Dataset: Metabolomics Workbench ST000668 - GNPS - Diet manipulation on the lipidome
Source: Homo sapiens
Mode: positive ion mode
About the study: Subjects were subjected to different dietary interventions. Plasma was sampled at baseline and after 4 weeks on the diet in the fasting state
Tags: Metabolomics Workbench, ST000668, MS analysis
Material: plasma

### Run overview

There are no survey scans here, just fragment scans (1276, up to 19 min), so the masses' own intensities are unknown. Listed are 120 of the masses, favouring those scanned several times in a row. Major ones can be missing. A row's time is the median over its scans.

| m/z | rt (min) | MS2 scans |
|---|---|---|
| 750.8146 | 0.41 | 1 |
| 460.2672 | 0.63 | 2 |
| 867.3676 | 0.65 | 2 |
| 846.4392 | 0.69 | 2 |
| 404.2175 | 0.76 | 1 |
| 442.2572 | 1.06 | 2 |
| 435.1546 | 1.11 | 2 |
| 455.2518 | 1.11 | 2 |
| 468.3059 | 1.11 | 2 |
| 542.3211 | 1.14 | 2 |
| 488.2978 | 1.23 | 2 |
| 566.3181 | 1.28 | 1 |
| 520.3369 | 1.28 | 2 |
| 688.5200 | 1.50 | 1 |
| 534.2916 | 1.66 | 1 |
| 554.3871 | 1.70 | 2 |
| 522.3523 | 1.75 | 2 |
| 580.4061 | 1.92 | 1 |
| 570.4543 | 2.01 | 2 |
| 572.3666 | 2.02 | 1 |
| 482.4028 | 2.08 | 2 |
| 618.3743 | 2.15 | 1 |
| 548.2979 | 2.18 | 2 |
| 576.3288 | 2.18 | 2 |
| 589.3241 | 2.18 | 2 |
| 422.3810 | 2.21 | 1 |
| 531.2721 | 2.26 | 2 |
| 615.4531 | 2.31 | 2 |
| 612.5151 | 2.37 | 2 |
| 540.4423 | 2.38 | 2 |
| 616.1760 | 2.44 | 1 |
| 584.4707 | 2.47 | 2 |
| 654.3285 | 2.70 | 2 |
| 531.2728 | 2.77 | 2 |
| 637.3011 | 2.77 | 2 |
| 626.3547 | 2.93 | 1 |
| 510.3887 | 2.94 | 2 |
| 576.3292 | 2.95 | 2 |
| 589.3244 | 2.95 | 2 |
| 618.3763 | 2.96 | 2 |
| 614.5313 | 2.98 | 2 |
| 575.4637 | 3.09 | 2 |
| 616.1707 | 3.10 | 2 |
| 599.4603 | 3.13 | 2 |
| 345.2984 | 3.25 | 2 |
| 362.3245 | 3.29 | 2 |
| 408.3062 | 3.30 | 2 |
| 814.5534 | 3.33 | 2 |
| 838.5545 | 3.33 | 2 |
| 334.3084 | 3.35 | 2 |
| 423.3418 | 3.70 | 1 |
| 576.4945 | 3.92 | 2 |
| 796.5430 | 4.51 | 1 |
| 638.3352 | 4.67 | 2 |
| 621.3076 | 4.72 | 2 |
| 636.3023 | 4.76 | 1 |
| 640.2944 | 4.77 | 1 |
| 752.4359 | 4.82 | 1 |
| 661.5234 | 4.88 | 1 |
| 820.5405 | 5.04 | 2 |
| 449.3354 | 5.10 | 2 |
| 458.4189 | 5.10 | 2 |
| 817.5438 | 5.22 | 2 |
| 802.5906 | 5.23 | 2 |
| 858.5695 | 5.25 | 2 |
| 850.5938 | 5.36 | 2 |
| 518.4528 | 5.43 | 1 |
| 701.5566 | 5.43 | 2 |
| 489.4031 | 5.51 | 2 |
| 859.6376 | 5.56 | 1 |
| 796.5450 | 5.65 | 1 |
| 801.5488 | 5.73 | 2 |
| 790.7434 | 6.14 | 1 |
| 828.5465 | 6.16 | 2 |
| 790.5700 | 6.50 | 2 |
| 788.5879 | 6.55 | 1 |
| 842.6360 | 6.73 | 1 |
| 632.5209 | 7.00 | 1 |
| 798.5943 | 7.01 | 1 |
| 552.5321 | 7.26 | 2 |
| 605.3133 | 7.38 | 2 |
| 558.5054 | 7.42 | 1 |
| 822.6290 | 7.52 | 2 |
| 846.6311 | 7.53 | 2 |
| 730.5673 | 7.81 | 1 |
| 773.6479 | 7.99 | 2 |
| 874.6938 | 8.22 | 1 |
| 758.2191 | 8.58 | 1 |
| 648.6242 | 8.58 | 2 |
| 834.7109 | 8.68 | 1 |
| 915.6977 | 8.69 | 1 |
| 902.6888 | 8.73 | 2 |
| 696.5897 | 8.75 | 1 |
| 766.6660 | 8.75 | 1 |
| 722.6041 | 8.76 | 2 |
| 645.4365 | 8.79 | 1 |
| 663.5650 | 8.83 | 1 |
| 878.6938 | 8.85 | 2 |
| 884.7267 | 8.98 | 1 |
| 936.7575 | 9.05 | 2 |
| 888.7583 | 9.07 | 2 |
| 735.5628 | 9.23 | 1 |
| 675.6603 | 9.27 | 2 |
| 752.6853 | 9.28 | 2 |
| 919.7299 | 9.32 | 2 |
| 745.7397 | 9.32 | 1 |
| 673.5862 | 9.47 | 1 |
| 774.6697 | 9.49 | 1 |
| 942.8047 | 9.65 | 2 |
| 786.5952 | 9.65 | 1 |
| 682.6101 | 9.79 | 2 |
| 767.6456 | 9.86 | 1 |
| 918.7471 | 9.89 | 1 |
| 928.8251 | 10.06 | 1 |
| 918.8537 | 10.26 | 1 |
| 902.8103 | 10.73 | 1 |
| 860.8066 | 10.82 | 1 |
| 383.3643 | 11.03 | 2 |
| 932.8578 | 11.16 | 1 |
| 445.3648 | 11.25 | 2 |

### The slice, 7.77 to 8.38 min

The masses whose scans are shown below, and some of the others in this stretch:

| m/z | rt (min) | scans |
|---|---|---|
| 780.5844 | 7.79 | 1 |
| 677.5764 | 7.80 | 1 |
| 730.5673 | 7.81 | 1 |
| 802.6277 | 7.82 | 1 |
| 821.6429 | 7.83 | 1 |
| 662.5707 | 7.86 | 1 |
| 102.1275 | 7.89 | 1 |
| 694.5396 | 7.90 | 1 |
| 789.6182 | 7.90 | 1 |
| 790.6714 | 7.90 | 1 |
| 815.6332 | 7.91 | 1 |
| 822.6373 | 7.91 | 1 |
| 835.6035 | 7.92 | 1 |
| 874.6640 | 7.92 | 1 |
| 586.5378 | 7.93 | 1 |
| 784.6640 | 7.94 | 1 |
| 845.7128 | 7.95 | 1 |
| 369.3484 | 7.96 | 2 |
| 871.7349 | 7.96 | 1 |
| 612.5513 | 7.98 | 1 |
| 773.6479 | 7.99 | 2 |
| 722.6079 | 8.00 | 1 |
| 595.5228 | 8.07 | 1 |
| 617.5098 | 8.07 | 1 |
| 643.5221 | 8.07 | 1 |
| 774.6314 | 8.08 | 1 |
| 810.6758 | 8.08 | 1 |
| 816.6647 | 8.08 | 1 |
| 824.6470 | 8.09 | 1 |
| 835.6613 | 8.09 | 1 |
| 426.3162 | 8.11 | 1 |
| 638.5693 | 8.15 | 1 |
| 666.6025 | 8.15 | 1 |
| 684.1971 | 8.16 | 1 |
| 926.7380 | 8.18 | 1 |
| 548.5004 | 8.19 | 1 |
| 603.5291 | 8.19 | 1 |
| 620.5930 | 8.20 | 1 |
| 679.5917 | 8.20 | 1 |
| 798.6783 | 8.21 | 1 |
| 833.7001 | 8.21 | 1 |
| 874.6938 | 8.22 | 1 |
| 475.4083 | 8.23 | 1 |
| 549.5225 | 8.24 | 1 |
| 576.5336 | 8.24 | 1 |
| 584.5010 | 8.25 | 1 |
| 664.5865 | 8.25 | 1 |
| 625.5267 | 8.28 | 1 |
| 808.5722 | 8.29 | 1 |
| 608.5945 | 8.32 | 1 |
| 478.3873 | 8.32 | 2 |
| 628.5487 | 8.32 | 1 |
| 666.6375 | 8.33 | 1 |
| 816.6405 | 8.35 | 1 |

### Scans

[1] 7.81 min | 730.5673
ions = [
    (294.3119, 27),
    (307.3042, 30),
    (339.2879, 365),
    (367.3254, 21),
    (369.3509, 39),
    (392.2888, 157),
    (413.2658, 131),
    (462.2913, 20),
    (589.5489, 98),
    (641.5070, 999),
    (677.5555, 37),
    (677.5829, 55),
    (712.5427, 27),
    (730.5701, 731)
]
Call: Ion formula probably C41H81NO7P+. A better scan would help confirm this. (p = 0.85).
Peak formulas, by exact mass: 730.5701 = C41H81NO7P+ precursor | 641.5070 = C41H70O3P+ | 413.2658 = C19H42O7P+ | 392.2888 = C24H40O4+• | 339.2879 = C21H39O3+

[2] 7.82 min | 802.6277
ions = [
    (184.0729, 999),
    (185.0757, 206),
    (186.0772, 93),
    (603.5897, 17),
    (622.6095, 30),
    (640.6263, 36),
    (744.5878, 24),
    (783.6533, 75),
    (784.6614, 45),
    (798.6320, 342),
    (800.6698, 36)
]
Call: [M+H]+ of PC 37:1, C45H88NO8P (rule-based lipid annotation).
Peak formulas, by exact mass: 184.0729 = C5H15NO4P+

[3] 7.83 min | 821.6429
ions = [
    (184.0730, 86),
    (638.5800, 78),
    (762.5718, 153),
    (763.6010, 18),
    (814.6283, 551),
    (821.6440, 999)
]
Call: Ion formula probably C46H91N2NaO6P+. A better scan would help confirm this.

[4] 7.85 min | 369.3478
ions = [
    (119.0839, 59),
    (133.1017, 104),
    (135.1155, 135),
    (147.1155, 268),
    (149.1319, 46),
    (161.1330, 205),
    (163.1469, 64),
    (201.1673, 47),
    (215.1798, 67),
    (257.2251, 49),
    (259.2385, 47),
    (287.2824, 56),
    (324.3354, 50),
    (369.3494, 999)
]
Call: Ion formula probably C27H45+. A better scan would help confirm this. (p = 0.89).
Peak formulas, by exact mass: 369.3494 = C27H45+ precursor | 257.2251 = C19H29+ | 215.1798 = C16H23+ | 163.1469 = C12H19+ | 149.1319 = C11H17+ | 147.1155 = C11H15+ | 135.1155 = C10H15+ | 133.1017 = C10H13+

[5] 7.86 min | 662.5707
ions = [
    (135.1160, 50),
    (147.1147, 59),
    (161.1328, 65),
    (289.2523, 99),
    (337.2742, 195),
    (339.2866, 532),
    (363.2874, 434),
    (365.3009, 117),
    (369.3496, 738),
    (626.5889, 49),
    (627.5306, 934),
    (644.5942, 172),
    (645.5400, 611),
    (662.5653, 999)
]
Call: Fragments are those of a diacylglycerol. Mass fits DG 38:4, C41H72O5, as [M+NH4]+.
Peak formulas, by exact mass: 662.5653 = C41H76NO5+ precursor | 645.5400 = C41H73O5+ (NH3 lost) | 627.5306 = C41H71O4+ (H2O + NH3 lost) | 369.3496 = C27H45+ | 363.2874 = C23H39O3+ | 339.2866 = C21H39O3+ | 337.2742 = C21H37O3+ | 289.2523 = C20H33O+ | 161.1328 = C12H17+ | 135.1160 = C10H15+

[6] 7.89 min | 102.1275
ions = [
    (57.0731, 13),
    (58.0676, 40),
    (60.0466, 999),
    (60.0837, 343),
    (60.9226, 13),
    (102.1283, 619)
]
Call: Ion formula probably C6H16N+. Much of the strong signal is not assigned to this ion.

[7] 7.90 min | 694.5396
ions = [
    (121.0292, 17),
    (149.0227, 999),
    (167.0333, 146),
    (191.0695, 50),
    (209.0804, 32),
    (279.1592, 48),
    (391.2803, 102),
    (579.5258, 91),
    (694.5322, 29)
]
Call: C37H77NO8P+; most likely C37H73O8P as [M+NH4]+. No structure assigned. (p = 0.87).
Peak formulas, by exact mass: 694.5322 = C37H77NO8P+ precursor | 279.1592 = C16H23O4+ | 191.0695 = C11H11O3+ | 167.0333 = C8H7O4+ | 149.0227 = C8H5O3+

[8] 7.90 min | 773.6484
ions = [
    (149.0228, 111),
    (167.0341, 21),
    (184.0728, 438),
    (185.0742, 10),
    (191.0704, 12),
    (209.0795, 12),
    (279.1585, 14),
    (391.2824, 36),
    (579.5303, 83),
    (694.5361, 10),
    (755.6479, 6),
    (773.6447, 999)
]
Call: Lipid: SM 39:1;O2 (C44H89N2O6P, [M+H]+).
Peak formulas, by exact mass: 773.6447 = C44H90N2O6P+ precursor | 184.0728 = C5H15NO4P+ | 149.0228 = C8H5O3+

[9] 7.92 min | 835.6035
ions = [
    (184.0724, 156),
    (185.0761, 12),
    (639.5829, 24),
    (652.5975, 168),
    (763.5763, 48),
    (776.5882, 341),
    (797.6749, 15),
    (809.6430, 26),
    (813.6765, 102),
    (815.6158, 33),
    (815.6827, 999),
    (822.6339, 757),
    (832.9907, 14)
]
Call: Ion formula probably C48H85NO8P+. The selected precursor is its M+1 isotope peak.

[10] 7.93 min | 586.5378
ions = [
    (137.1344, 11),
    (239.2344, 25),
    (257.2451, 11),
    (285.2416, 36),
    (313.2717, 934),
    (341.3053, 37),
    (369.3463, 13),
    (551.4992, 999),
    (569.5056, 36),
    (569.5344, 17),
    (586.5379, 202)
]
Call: The fragments point to diacylglycerol: DG 16:0_16:0, C35H68O5, [M+NH4]+. Branching and the place of the chain on the backbone are not determined.
Peak formulas, by exact mass: 586.5379 = C35H72NO5+ precursor | 551.4992 = C35H67O4+ (H2O + NH3 lost) | 313.2717 = C19H37O3+

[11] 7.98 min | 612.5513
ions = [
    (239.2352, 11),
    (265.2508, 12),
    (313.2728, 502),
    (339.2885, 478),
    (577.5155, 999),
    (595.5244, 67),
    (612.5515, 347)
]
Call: Fragments are those of a diacylglycerol. Mass fits DG 16:0_18:1, C37H70O5, as [M+NH4]+.
Peak formulas, by exact mass: 612.5515 = C37H74NO5+ precursor | 577.5155 = C37H69O4+ (H2O + NH3 lost) | 339.2885 = C21H39O3+ | 313.2728 = C19H37O3+

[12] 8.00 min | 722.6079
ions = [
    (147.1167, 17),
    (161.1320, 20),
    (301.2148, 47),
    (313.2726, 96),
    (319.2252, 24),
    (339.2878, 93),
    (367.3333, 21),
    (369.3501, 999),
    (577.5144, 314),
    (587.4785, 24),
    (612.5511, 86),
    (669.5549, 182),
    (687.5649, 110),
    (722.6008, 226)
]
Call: Probably CE 20:4;O2, C47H76O4, as [M+NH4]+. (p = 0.88).
Peak formulas, by exact mass: 722.6008 = C47H80NO4+ precursor | 669.5549 = C47H73O2+ (2 H2O + NH3 lost) | 612.5511 = C44H70N+ | 577.5144 = C37H69O4+ | 369.3501 = C27H45+ | 339.2878 = C21H39O3+ | 313.2726 = C19H37O3+ | 301.2148 = C20H29O2+

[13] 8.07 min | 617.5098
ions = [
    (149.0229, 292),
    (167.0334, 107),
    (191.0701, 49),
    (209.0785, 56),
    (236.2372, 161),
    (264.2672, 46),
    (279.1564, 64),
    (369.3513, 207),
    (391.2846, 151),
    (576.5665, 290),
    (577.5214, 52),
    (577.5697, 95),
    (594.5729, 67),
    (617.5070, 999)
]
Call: The ion is C37H70NaO5+. This ion alone may not settle the call.

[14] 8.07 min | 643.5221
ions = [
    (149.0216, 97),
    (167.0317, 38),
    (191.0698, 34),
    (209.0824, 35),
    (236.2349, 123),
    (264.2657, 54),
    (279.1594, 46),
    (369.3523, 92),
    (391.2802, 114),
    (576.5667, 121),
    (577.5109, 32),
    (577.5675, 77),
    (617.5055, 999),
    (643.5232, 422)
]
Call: Ion formula probably C41H71O5+. A better scan would help confirm this. Much of the strong signal is not assigned to this ion.

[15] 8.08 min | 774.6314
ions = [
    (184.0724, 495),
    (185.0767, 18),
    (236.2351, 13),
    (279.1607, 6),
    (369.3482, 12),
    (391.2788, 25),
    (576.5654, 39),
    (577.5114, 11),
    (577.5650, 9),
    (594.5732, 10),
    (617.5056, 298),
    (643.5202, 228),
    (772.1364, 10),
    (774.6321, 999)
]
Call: [M+H]+ of PC O-36:1, C44H88NO7P (rule-based lipid annotation).
Peak formulas, by exact mass: 774.6321 = C44H89NO7P+ precursor | 643.5202 = C41H72O3P+ | 184.0724 = C5H15NO4P+

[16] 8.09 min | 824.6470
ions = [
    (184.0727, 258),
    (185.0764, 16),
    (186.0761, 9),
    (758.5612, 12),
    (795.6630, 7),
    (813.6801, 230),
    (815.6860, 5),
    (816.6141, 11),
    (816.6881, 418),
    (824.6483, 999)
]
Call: Lipid: PC O-40:4 (C48H90NO7P, [M+H]+).
Peak formulas, by exact mass: 824.6483 = C48H91NO7P+ precursor | 184.0727 = C5H15NO4P+

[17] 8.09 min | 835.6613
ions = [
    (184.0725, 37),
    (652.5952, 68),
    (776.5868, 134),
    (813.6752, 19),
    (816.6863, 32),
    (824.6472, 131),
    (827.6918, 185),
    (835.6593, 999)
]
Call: The ion is C47H93N2NaO6P+. A better scan would help confirm this.

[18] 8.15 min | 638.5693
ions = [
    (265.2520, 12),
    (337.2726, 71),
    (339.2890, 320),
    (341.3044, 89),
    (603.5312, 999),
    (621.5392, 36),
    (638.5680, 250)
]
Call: diacylglycerol; DG 18:1_18:1; C39H72O5; [M+NH4]+.
Peak formulas, by exact mass: 638.5680 = C39H76NO5+ precursor | 603.5312 = C39H71O4+ (H2O + NH3 lost) | 341.3044 = C21H41O3+ | 339.2890 = C21H39O3+ | 337.2726 = C21H37O3+

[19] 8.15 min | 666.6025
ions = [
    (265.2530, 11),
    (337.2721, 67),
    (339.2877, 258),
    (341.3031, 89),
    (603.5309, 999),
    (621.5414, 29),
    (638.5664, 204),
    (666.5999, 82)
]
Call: Ion formula probably C41H80NO5+. (p = 0.59).
Peak formulas, by exact mass: 666.5999 = C41H80NO5+ precursor | 638.5664 = C39H76NO5+ (C2H4 lost) | 603.5309 = C39H71O4+ | 341.3031 = C21H41O3+ | 339.2877 = C21H39O3+ | 337.2721 = C21H37O3+

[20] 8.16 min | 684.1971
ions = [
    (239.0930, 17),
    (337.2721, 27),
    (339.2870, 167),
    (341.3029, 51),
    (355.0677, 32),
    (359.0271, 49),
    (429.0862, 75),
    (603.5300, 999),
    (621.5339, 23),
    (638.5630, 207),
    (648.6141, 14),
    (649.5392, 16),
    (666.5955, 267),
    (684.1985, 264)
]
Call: Reads as siloxane background ion. A better scan would help confirm this. (p = 0.93)

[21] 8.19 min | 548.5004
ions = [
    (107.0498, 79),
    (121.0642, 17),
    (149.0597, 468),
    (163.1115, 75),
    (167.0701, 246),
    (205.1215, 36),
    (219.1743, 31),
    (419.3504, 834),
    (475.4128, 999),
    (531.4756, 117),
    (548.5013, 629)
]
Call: The ion is C35H66NO3+. (p = 1.00).
Peak formulas, by exact mass: 548.5013 = C35H66NO3+ precursor | 531.4756 = C35H63O3+ (NH3 lost) | 475.4128 = C31H55O3+ (C4H11N lost) | 419.3504 = C27H47O3+ | 167.0701 = C9H11O3+ | 163.1115 = C11H15O+ | 149.0597 = C9H9O2+ | 107.0498 = C7H7O+

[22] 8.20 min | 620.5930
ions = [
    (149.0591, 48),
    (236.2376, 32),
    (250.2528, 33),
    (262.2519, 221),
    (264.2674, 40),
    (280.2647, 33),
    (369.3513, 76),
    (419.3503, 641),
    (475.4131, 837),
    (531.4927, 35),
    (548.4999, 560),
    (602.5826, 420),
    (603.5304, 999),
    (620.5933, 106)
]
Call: The ion is C40H78NO3+. Much of the strong signal is not assigned to this ion.

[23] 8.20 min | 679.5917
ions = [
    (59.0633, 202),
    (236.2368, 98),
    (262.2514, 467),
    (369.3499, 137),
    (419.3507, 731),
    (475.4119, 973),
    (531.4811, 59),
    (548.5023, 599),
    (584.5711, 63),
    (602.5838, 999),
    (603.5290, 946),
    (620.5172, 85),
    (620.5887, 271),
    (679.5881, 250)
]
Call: Ion formula probably C41H79N2O5+. This ion alone may not settle the call. (p = 0.51).
Peak formulas, by exact mass: 679.5881 = C41H79N2O5+ precursor | 602.5838 = C40H76NO2+ (CH3NO3 lost) | 548.5023 = C35H66NO3+ | 475.4119 = C31H55O3+ | 419.3507 = C27H47O3+ | 369.3499 = C27H45+ | 262.2514 = C18H32N+ | 236.2368 = C16H30N+

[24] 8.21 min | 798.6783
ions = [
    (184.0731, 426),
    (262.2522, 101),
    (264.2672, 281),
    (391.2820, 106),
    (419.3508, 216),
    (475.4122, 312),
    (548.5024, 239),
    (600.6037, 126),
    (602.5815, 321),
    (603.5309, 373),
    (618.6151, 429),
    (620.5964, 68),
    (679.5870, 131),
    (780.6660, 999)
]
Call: Mass differences fit C6H12O6 to 618.6151. No confident formula. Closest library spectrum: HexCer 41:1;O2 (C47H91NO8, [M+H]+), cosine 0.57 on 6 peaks; too weak to name it.

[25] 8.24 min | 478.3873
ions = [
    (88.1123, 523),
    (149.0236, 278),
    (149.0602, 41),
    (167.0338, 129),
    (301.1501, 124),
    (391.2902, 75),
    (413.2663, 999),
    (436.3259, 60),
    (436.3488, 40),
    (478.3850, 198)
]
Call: Ion formula probably C29H52NO4+. A better scan would help confirm this.

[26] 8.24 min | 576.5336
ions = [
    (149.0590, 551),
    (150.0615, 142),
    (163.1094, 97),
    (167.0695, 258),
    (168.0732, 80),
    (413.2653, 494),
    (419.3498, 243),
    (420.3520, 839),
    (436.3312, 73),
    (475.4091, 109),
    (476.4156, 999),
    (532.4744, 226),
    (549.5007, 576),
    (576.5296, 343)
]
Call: Ion formula probably C37H70NO3+. A better scan would help confirm this. Much of the strong signal is not assigned to this ion.

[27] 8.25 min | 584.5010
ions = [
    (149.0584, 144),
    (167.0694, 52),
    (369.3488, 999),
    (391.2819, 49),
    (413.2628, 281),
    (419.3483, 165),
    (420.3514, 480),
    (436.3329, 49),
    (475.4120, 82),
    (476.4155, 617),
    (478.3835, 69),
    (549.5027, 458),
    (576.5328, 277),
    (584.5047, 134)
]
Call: Ion formula probably C38H66NO3+.

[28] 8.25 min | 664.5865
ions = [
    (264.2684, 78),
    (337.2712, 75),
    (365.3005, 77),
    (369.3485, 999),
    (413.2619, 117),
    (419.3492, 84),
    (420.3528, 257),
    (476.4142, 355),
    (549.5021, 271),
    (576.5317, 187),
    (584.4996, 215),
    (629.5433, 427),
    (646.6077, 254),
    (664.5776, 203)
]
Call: Ion formula probably C41H78NO5+. A better scan would help confirm this.

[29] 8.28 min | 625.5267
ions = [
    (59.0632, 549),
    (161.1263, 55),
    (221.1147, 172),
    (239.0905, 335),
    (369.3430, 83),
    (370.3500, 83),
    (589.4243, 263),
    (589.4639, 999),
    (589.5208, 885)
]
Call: Ion formula probably C40H69N2O3+. This ion alone may not settle the call. Much of the strong signal is not assigned to this ion.

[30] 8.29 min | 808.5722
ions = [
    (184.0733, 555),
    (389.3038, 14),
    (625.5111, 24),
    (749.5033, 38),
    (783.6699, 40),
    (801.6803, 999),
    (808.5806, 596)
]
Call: The ion is C44H84NNaO8P+.

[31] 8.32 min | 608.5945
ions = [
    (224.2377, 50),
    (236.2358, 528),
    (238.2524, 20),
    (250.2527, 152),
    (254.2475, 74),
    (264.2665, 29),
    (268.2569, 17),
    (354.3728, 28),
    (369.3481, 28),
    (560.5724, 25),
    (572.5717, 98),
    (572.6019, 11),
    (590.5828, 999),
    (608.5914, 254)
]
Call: The ion is C39H78NO3+. (p = 1.00). Class: Sphingolipids.
Peak formulas, by exact mass: 608.5914 = C39H78NO3+ precursor | 590.5828 = C39H76NO2+ (H2O lost) | 572.5717 = C39H74NO+ (2 H2O lost) | 254.2475 = C16H32NO+ | 250.2527 = C17H32N+ | 236.2358 = C16H30N+ | 224.2377 = C15H30N+

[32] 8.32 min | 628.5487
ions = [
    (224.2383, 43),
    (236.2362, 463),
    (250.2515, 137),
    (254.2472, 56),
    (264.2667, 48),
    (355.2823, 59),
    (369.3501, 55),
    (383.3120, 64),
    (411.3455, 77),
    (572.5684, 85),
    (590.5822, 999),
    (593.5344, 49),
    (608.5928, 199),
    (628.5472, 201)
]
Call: The ion is C37H74NO6+. A better scan would help confirm this. Much of the strong signal is not assigned to this ion.

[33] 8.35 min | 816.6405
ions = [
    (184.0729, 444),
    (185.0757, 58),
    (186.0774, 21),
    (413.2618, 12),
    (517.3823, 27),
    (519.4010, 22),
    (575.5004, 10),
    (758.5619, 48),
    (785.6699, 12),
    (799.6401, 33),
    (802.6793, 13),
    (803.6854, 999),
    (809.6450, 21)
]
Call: The ion is C46H91NO8P+.

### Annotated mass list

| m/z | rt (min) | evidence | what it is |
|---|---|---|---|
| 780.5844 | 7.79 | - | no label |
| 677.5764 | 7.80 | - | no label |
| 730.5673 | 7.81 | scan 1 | tentatively C41H81NO7P+ |
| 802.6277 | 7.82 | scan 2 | PC 37:1, C45H88NO8P [M+H]+ |
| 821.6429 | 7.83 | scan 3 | tentatively C46H91N2NaO6P+ |
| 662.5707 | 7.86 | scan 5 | DG 38:4, C41H72O5 [M+NH4]+ |
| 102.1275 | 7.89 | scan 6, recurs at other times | tentatively C6H16N+ (the spectrum may be mixed) (perhaps background, or a peak's tail) |
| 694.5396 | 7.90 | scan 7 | probably C37H73O8P [M+NH4]+ |
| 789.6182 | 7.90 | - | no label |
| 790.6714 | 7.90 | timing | probably [M+NH4]+ of the molecule that gives 773.6479 (SM 39:1;O2) |
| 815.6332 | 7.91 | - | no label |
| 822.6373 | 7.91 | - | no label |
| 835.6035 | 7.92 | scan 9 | perhaps an isotope peak of C48H85NO8P+ |
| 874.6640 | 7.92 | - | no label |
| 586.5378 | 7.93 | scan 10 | DG 16:0_16:0, C35H68O5 [M+NH4]+ |
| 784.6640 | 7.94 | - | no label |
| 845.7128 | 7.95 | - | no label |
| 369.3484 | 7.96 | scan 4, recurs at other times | tentatively C27H45+ (perhaps background, or a peak's tail) |
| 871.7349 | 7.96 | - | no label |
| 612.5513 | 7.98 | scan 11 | DG 16:0_18:1, C37H70O5 [M+NH4]+ |
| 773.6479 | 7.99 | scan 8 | SM 39:1;O2, C44H89N2O6P [M+H]+ |
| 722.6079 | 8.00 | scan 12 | likely CE 20:4;O2, C47H76O4 [M+NH4]+ |
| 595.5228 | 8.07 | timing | probably [M+H]+ of the molecule that gives 612.5513 (DG 16:0_18:1) |
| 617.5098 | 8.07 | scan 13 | probably C37H70NaO5+ |
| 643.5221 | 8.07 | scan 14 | tentatively C41H71O5+ (the spectrum may be mixed) |
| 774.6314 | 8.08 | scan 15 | PC O-36:1, C44H88NO7P [M+H]+ |
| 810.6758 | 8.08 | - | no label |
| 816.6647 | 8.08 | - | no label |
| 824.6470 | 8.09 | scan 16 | PC O-40:4, C48H90NO7P [M+H]+ |
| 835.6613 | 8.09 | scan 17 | probably C47H93N2NaO6P+ |
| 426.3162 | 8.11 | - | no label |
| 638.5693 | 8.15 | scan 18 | DG 18:1_18:1, C39H72O5 [M+NH4]+ |
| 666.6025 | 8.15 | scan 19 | tentatively C41H80NO5+ |
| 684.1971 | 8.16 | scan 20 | probably a siloxane background ion |
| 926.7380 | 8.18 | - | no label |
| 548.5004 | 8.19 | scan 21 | C35H66NO3+ |
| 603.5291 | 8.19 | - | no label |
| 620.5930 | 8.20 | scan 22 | probably C40H78NO3+ (the spectrum may be mixed) |
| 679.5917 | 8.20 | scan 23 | tentatively C41H79N2O5+ |
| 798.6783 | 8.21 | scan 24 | no label |
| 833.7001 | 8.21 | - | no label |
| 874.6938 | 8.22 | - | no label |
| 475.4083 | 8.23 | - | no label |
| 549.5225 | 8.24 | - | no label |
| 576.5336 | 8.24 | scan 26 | tentatively C37H70NO3+ (the spectrum may be mixed) |
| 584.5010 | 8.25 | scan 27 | tentatively C38H66NO3+ |
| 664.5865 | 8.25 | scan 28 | tentatively C41H78NO5+ |
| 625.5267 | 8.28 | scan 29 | tentatively C40H69N2O3+ (the spectrum may be mixed) |
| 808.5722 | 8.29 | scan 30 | probably C44H84NNaO8P+ |
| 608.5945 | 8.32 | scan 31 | C39H78NO3+ |
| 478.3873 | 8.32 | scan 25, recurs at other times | tentatively C29H52NO4+ (perhaps background, or a peak's tail) |
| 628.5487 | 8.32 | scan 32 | probably C37H74NO6+ (the spectrum may be mixed) |
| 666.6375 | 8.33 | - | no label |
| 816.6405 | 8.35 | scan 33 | probably C46H91NO8P+ |

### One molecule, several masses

- At 7.98 min, 2 masses probably come from one molecule, DG 16:0_18:1 (C37H70O5): 612.5513 [M+NH4]+ and 595.5228 [M+H]+.
- At 7.99 min, 2 masses probably come from one molecule, SM 39:1;O2 (C44H89N2O6P): 773.6479 [M+H]+ and 790.6714 [M+NH4]+.